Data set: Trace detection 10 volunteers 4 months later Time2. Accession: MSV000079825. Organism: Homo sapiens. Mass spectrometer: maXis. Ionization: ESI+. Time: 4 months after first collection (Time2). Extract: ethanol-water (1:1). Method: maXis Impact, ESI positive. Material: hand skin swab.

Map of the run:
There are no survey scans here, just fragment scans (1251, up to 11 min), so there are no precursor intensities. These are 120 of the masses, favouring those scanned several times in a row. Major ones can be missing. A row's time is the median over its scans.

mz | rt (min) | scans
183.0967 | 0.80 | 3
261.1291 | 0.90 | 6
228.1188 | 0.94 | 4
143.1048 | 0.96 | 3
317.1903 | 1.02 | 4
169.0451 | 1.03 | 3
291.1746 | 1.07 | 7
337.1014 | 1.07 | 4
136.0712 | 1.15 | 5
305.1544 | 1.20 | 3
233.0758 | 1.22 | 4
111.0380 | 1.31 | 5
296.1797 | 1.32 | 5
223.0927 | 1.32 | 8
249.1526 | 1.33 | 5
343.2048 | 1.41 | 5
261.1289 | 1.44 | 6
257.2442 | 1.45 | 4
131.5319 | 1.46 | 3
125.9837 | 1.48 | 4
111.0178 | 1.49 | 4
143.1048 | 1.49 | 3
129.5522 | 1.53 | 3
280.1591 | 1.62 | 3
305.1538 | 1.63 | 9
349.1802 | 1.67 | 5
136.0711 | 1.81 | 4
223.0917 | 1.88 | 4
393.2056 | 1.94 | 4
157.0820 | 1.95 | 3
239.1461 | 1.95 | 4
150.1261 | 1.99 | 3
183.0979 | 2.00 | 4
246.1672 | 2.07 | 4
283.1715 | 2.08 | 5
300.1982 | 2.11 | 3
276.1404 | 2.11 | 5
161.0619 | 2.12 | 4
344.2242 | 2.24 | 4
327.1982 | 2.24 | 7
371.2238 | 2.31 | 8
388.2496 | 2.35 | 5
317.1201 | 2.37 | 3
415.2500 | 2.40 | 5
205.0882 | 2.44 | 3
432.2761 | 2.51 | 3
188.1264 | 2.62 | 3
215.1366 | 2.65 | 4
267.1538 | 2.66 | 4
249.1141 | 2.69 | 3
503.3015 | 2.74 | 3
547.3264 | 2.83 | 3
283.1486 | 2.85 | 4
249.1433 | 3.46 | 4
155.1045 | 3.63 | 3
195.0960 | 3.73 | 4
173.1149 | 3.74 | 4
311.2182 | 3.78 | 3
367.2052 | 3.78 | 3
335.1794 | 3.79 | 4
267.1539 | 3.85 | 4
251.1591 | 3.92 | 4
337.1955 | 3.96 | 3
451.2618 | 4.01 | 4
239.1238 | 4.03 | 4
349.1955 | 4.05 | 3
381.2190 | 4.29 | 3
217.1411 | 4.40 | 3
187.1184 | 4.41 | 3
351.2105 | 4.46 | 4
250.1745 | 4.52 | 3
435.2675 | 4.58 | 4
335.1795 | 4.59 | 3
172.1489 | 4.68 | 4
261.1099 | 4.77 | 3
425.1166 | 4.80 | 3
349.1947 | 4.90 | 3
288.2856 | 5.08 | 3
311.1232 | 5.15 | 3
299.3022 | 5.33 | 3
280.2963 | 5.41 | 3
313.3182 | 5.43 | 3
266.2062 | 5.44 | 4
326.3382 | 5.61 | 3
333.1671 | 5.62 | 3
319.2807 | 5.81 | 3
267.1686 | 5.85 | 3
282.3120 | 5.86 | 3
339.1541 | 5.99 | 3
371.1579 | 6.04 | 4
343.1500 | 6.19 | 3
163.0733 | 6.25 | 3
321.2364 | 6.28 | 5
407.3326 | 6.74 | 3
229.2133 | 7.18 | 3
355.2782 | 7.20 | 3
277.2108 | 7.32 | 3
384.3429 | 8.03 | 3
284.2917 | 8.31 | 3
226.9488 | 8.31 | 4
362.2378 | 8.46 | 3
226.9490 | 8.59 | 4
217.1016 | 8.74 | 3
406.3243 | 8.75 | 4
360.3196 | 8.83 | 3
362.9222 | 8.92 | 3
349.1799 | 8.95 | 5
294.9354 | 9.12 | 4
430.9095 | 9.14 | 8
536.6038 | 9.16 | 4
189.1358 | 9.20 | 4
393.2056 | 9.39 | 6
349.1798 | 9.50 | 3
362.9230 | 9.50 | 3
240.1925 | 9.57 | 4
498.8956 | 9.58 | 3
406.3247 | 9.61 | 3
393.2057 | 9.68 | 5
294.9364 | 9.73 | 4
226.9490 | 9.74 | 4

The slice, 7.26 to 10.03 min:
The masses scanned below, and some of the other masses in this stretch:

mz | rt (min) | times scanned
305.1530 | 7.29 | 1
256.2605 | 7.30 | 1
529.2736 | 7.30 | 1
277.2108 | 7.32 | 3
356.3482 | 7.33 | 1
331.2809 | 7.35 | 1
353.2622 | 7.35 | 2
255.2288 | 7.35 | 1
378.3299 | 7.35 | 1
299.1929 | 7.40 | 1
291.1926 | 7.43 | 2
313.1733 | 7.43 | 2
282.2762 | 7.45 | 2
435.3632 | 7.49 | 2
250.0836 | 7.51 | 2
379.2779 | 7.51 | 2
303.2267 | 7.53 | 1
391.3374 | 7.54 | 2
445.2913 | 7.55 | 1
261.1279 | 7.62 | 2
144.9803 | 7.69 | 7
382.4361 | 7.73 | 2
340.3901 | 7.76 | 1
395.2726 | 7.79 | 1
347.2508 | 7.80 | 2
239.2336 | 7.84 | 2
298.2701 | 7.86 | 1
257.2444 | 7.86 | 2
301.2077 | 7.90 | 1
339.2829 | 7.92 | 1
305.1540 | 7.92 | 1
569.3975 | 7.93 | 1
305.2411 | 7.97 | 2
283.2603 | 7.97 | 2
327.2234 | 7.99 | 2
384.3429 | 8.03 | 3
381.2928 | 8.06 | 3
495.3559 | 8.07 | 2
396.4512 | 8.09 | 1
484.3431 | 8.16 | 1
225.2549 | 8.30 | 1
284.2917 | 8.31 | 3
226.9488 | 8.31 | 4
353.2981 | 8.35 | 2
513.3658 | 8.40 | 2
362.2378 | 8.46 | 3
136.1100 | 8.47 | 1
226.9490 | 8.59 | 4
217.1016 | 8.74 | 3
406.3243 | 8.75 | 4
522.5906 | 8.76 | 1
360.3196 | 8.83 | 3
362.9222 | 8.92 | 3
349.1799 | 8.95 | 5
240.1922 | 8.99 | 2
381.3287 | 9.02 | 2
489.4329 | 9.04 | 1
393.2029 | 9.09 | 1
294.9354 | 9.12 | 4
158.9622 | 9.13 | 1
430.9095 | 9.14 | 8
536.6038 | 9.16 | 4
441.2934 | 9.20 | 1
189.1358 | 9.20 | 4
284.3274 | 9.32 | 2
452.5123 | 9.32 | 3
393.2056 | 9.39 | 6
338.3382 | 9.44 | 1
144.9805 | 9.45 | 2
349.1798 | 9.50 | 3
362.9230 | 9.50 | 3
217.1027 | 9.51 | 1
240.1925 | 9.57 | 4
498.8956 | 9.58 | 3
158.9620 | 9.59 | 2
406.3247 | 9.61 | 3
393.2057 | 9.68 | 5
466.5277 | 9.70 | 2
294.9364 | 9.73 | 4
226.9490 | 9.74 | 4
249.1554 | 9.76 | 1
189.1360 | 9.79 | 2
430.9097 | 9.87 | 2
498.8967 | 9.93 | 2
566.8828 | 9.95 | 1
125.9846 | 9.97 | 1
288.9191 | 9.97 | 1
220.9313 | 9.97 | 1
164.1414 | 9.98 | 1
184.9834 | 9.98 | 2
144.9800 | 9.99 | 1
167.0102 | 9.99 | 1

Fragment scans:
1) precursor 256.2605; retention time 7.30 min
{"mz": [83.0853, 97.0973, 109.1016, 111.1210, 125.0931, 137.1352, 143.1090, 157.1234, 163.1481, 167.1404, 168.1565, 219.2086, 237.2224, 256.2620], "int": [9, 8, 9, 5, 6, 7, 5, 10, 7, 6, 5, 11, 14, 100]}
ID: Best ion formula, uncertain: C16H34NO+. A better scan would help confirm this.

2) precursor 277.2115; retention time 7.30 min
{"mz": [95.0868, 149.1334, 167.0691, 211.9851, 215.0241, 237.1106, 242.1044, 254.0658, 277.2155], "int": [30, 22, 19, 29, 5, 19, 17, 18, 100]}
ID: Ion formula C16H30NaO2+; adduct and structure open. This ion alone may not settle the call.

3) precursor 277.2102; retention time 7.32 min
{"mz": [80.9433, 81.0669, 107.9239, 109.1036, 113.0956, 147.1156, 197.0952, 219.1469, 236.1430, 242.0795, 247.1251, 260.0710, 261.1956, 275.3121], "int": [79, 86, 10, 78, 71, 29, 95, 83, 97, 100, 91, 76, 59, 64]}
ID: Ion formula C16H30NaO2+; adduct and structure open. This ion alone may not settle the call.

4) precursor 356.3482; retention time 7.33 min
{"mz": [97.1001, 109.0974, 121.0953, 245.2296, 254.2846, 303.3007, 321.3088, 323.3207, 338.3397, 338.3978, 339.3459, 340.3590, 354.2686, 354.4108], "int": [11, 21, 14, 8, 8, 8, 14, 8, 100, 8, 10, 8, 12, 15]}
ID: Best ion formula, uncertain: C22H46NO2+. A better scan would help confirm this.
Annotated peaks:
- 338.3397 = C22H44NO+ (loss of H2O)
- 303.3007 = C22H39+ (loss of 2 H2O + NH3)
- 254.2846 = C17H36N+
- 97.1001 = C7H13+

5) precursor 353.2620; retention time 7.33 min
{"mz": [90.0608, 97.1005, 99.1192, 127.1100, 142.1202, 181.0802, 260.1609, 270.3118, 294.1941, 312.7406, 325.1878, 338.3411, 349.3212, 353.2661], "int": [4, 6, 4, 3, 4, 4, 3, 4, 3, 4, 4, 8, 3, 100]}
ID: Best ion formula, uncertain: C19H38NaO4+. This ion alone may not settle the call.

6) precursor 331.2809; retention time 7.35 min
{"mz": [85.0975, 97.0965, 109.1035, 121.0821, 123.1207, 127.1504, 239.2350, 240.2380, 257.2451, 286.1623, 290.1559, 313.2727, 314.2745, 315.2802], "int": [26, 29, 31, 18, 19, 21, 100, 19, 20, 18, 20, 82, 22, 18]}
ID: Best ion formula, uncertain: C19H39O4+. A better scan would help confirm this. Much of the strong signal is not assigned to this ion.

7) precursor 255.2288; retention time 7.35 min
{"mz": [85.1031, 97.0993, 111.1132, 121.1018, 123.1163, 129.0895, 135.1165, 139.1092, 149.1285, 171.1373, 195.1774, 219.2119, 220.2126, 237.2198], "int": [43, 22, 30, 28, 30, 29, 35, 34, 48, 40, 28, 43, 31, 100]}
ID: Ion formula C16H31O2+; adduct and structure open. A better scan would help confirm this. Much of the strong signal is not assigned to this ion.

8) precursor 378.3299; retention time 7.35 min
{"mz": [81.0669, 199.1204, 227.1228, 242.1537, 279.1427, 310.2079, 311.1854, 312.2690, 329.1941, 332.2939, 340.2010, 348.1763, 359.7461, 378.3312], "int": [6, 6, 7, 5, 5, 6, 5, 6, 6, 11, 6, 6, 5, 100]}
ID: Best ion formula, uncertain: C22H45NNaO2+. This ion alone may not settle the call.

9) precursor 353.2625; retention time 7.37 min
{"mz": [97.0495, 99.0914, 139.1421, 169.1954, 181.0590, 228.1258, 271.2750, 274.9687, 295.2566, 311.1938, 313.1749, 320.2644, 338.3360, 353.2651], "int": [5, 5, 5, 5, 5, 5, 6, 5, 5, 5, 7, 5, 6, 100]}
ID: Best ion formula, uncertain: C19H38NaO4+. This ion alone may not settle the call.

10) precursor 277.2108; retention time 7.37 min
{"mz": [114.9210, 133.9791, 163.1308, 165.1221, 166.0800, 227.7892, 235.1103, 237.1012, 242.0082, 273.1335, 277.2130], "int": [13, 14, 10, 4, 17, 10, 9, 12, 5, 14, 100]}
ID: Ion formula C16H30NaO2+; adduct and structure open. This ion alone may not settle the call.

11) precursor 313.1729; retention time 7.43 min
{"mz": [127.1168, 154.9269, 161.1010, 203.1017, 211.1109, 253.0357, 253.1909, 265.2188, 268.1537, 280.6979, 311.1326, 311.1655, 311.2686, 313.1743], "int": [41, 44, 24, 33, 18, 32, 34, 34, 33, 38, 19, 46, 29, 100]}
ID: Ion formula C18H26NaO3+; adduct and structure open. This ion alone may not settle the call.

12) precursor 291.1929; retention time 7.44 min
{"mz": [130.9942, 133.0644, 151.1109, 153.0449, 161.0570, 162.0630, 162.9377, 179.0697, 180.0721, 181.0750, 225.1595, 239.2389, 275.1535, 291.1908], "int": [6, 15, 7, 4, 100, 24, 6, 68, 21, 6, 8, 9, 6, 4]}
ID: Ion formula C18H27O3+; adduct and structure open. A better scan would help confirm this. Much of the strong signal is not assigned to this ion.

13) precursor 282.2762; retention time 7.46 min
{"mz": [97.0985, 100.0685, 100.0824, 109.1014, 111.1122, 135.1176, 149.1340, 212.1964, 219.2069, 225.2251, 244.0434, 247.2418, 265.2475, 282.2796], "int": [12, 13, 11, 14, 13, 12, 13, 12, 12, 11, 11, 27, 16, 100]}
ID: Best ion formula, uncertain: C18H36NO+. A better scan would help confirm this.

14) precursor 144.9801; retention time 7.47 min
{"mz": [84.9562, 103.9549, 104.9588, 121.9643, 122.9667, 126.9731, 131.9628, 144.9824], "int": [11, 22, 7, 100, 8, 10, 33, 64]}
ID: Reads as inorganic or metal-containing ion.

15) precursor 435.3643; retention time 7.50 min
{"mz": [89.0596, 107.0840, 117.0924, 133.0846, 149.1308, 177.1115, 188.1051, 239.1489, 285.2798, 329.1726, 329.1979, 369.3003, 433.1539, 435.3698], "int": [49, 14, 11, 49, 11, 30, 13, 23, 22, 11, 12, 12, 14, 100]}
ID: Best ion formula, uncertain: C24H51O6+.
Ranked candidates for C24H50O6 [M+H]+:
- CCCCCCCCCCCCCCOCCOCCOCCOCCOCCO (36%)
- CCCCCCCCOCCOCCOCCOCCOCCOCCCCCC (15%)
- CCCCCCCCCCOCCOCCOCCOCCOCCOCCCC (4%)
- CCCCCCCOCCOCCOCCOCCOCCOCCCCCCC (4%)
- none of these (41%)
Annotated peaks:
- 435.3698 = precursor
- 369.3003 = C22H41O4+
- 285.2798 = C18H37O2+
- 239.1489 = C10H23O6+
- 149.1308 = C11H17+
- 117.0924 = C6H13O2+
- 107.0840 = C8H11+

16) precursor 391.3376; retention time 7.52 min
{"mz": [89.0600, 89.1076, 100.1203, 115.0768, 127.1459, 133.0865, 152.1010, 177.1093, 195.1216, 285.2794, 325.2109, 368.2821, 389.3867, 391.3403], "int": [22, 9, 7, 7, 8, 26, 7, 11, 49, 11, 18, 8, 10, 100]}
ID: Best ion formula, uncertain: C22H47O5+. A better scan would help confirm this.
Ranked candidates for C22H46O5 [M+H]+:
- 2-[2-[2-(2-tetradecoxyethoxy)ethoxy]ethoxy]ethanol, CCCCCCCCCCCCCCOCCOCCOCCOCCO (24%)
- 2-[2-[2-(2-tetradecan-6-yloxyethoxy)ethoxy]ethoxy]ethanol, CCCCCCCCC(CCCCC)OCCOCCOCCOCCO (5%)
- 1-[2-[2-[2-(2-hexoxyethoxy)ethoxy]ethoxy]ethoxy]octane, CCCCCCCCOCCOCCOCCOCCOCCCCCC (4%)
- 2-[2-[2-(2-tetradecan-7-yloxyethoxy)ethoxy]ethoxy]ethanol, CCCCCCCC(CCCCCC)OCCOCCOCCOCCO (4%)
- 1-[2-[2-[2-(2-heptoxyethoxy)ethoxy]ethoxy]ethoxy]heptane, CCCCCCCOCCOCCOCCOCCOCCCCCCC (3%)
- none of these (60%)
Annotated peaks:
- 391.3403 = precursor
- 285.2794 = C18H37O2+
- 195.1216 = C8H19O5+
- 115.0768 = C6H11O2+

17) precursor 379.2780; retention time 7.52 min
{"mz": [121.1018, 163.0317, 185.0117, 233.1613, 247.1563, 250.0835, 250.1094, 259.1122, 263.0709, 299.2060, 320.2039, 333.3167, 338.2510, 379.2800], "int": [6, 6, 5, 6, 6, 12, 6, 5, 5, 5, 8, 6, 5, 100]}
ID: Best ion formula, uncertain: C21H40NaO4+. This ion alone may not settle the call.

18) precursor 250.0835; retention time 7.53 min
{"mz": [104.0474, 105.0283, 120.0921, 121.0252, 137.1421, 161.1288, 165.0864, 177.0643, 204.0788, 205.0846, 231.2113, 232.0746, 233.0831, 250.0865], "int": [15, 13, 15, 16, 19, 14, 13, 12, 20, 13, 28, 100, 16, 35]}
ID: Ion C16H12NO2+, likely [M+H]+ of C16H11NO2; structure open. A better scan would help confirm this.
Annotated peaks:
- 250.0865 = precursor
- 232.0746 = C16H10NO+ (loss of H2O)
- 204.0788 = C15H10N+ (loss of CH2O2)
- 104.0474 = C7H6N+

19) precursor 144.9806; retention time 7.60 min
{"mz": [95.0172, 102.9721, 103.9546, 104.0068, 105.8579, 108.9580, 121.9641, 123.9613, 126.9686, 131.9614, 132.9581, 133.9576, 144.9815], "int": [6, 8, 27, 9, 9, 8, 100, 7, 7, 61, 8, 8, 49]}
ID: Likely iron adduct ion: FeC3H7NO2+. A better scan would help confirm this.

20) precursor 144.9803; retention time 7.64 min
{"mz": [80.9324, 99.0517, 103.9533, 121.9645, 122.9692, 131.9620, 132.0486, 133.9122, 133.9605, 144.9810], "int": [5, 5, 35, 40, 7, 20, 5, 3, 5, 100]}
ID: Reads as inorganic or metal-containing ion.

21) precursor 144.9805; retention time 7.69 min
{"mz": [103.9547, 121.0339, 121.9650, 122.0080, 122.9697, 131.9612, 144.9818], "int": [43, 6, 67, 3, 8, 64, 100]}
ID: Reads as inorganic or metal-containing ion.

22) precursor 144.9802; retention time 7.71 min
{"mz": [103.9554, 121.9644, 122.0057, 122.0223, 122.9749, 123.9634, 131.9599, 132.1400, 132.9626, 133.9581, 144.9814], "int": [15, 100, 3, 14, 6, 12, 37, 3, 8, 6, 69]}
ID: Reads as inorganic or metal-containing ion. A better scan would help confirm this.

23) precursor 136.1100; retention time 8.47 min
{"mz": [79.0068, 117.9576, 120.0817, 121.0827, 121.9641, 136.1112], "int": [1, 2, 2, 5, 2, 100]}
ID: Best ion formula, uncertain: C9H14N+. A better scan would help confirm this.

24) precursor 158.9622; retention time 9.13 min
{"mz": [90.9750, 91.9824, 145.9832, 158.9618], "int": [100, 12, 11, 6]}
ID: Reads as salt cluster ion. A better scan would help confirm this.

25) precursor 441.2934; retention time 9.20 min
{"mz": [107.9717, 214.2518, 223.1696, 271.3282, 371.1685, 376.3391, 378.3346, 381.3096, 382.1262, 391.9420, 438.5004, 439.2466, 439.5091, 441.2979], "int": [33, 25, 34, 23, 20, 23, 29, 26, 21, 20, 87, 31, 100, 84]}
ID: Best ion formula, uncertain: C26H42NaO4+. This ion alone may not settle the call. Much of the strong signal is not assigned to this ion.

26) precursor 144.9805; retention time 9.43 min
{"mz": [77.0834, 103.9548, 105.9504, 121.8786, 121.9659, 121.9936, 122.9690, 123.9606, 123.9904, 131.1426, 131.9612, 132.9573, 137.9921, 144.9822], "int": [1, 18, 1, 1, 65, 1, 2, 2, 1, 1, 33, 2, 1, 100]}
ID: Reads as inorganic or metal-containing ion.

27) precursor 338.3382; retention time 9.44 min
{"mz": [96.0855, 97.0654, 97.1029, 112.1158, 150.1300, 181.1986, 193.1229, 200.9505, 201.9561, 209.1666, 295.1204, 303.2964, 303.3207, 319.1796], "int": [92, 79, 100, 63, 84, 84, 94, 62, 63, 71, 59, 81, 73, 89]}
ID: Best ion formula, uncertain: C22H44NO+. A better scan would help confirm this.

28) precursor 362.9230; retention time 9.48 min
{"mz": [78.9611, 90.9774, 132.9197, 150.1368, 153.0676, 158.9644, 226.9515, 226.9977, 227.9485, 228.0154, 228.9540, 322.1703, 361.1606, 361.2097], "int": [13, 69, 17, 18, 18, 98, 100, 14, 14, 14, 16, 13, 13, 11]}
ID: Reads as salt cluster ion.

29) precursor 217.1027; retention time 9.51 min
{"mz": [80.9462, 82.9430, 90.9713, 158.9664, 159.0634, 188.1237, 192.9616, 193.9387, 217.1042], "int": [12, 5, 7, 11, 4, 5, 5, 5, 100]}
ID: Reads as inorganic or metal-containing ion. A better scan would help confirm this.

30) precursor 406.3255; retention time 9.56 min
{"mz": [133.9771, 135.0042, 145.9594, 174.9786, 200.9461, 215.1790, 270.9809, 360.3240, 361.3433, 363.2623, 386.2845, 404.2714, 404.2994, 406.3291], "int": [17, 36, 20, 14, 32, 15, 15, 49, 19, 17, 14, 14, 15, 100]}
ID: Best ion formula, uncertain: C23H45NNaO3+. This ion alone may not settle the call.

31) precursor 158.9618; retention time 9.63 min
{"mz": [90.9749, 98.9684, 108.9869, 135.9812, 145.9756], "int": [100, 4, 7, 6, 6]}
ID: Reads as salt cluster ion.

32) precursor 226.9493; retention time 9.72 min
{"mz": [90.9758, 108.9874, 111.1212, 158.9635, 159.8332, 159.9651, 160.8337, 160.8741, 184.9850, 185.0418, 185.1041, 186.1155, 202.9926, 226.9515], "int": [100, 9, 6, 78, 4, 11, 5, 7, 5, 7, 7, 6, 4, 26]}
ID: Reads as salt cluster ion. A better scan would help confirm this.

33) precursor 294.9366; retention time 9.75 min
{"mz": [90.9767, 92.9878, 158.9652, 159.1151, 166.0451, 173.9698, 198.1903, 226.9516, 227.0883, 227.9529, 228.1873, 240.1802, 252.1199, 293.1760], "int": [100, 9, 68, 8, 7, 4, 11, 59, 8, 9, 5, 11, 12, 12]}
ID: Reads as salt cluster ion.

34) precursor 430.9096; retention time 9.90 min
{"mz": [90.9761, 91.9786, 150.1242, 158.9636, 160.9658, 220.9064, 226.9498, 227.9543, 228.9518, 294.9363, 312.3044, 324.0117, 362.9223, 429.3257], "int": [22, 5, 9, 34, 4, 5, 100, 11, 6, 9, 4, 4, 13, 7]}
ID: Reads as inorganic or metal-containing ion.

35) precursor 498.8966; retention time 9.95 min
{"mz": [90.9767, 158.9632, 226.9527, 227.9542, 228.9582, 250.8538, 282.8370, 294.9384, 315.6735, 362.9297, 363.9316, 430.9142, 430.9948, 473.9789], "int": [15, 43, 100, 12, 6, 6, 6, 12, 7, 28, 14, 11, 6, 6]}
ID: Reads as inorganic or metal-containing ion.

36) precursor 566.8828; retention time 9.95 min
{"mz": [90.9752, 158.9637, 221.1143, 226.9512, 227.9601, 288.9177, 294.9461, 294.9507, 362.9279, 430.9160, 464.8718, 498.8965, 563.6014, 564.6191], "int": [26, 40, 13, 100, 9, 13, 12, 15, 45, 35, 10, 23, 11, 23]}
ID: Reads as inorganic or metal-containing ion. A better scan would help confirm this.

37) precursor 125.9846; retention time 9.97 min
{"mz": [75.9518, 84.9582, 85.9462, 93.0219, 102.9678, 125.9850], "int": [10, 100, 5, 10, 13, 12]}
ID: Likely calcium adduct ion: CaC3H4NO2+. A better scan would help confirm this.

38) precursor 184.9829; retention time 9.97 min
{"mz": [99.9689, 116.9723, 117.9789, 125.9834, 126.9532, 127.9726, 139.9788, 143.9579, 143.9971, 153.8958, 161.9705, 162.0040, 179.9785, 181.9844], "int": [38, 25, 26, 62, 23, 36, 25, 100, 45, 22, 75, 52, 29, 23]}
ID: Reads as inorganic or metal-containing ion. A better scan would help confirm this.

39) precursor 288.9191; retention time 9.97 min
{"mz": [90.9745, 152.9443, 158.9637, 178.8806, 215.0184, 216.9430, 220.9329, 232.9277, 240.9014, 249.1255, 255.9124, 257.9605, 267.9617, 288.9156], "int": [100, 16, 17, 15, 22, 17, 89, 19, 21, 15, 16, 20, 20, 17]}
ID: Reads as inorganic or metal-containing ion. A better scan would help confirm this.

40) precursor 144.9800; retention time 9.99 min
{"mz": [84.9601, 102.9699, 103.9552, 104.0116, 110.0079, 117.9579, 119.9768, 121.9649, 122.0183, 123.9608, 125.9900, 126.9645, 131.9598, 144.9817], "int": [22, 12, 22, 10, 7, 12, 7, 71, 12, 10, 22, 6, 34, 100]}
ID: Reads as inorganic or metal-containing ion. A better scan would help confirm this.

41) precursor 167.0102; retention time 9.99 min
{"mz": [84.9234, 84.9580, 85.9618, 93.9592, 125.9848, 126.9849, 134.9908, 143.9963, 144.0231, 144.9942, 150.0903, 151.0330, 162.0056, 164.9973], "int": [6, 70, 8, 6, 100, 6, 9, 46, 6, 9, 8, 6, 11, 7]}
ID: Likely calcium adduct ion: CaC5H7N2O2+. A better scan would help confirm this.

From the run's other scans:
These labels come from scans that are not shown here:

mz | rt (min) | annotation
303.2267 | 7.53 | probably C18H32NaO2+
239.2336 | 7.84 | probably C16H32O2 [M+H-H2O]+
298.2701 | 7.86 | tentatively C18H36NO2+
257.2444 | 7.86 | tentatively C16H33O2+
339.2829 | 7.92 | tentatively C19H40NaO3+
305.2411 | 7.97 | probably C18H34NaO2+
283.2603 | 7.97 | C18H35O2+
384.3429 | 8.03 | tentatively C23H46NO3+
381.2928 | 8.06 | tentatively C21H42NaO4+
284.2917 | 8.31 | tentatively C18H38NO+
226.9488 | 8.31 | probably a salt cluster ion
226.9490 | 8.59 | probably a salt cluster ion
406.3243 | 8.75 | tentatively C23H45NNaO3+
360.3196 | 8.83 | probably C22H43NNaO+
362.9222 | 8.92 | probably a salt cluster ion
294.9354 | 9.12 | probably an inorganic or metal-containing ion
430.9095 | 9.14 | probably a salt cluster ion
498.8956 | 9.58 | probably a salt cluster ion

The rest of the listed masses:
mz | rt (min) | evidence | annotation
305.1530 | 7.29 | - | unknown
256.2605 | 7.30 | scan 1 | tentatively C16H34NO+
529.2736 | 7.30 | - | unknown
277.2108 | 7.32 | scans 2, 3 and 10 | probably C16H30NaO2+
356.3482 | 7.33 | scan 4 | tentatively C22H46NO2+
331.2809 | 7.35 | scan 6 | tentatively C19H39O4+ (the spectrum may be mixed)
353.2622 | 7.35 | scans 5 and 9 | tentatively C19H38NaO4+
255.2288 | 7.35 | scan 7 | probably C16H31O2+ (the spectrum may be mixed)
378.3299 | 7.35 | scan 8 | tentatively C22H45NNaO2+
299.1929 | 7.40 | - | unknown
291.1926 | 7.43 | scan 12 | probably C18H27O3+ (the spectrum may be mixed)
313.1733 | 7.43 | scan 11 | probably C18H26NaO3+
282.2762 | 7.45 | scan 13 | tentatively C18H36NO+
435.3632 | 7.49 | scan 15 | tentatively C24H51O6+
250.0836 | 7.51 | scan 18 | probably C16H11NO2 [M+H]+
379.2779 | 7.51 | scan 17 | tentatively C21H40NaO4+
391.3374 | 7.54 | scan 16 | tentatively C22H47O5+
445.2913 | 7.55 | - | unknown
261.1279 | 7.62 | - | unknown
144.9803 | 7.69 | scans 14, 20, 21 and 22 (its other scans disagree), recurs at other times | probably an inorganic or metal-containing ion (perhaps background, or a peak's tail)
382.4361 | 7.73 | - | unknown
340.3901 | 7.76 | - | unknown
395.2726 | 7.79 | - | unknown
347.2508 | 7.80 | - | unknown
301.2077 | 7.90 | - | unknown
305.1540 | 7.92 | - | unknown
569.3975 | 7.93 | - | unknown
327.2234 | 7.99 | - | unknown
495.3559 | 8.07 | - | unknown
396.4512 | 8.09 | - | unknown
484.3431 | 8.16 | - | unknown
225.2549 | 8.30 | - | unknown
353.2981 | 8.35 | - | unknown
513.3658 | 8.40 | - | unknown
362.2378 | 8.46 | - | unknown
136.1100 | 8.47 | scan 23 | tentatively C9H14N+
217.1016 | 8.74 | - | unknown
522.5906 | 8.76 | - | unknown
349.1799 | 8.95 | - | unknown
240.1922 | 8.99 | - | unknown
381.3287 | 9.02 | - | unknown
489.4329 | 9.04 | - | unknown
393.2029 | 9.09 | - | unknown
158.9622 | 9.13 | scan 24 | probably a salt cluster ion
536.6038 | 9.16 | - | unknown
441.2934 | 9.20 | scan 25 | tentatively C26H42NaO4+ (the spectrum may be mixed)
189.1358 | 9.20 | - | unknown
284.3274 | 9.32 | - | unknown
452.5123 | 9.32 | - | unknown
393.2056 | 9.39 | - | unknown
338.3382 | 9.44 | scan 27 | tentatively C22H44NO+
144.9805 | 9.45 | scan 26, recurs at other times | probably an inorganic or metal-containing ion (perhaps background, or a peak's tail)
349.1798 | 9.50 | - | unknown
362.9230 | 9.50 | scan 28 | probably a salt cluster ion
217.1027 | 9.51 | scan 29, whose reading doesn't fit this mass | unknown
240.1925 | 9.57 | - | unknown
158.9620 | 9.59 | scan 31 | probably a salt cluster ion
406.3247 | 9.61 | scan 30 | tentatively C23H45NNaO3+
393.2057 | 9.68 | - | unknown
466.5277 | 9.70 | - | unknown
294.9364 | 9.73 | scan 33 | probably a salt cluster ion
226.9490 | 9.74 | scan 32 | probably a salt cluster ion
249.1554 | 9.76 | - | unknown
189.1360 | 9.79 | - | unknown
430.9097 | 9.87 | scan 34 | probably an inorganic or metal-containing ion
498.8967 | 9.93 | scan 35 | probably an inorganic or metal-containing ion
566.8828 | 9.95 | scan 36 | probably an inorganic or metal-containing ion
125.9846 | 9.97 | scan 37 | probably a calcium adduct ion
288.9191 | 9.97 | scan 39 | probably an inorganic or metal-containing ion
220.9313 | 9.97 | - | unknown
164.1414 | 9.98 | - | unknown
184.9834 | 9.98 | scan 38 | probably an inorganic or metal-containing ion
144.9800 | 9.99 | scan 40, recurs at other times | probably an inorganic or metal-containing ion (perhaps background, or a peak's tail)
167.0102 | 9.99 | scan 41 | probably a calcium adduct ion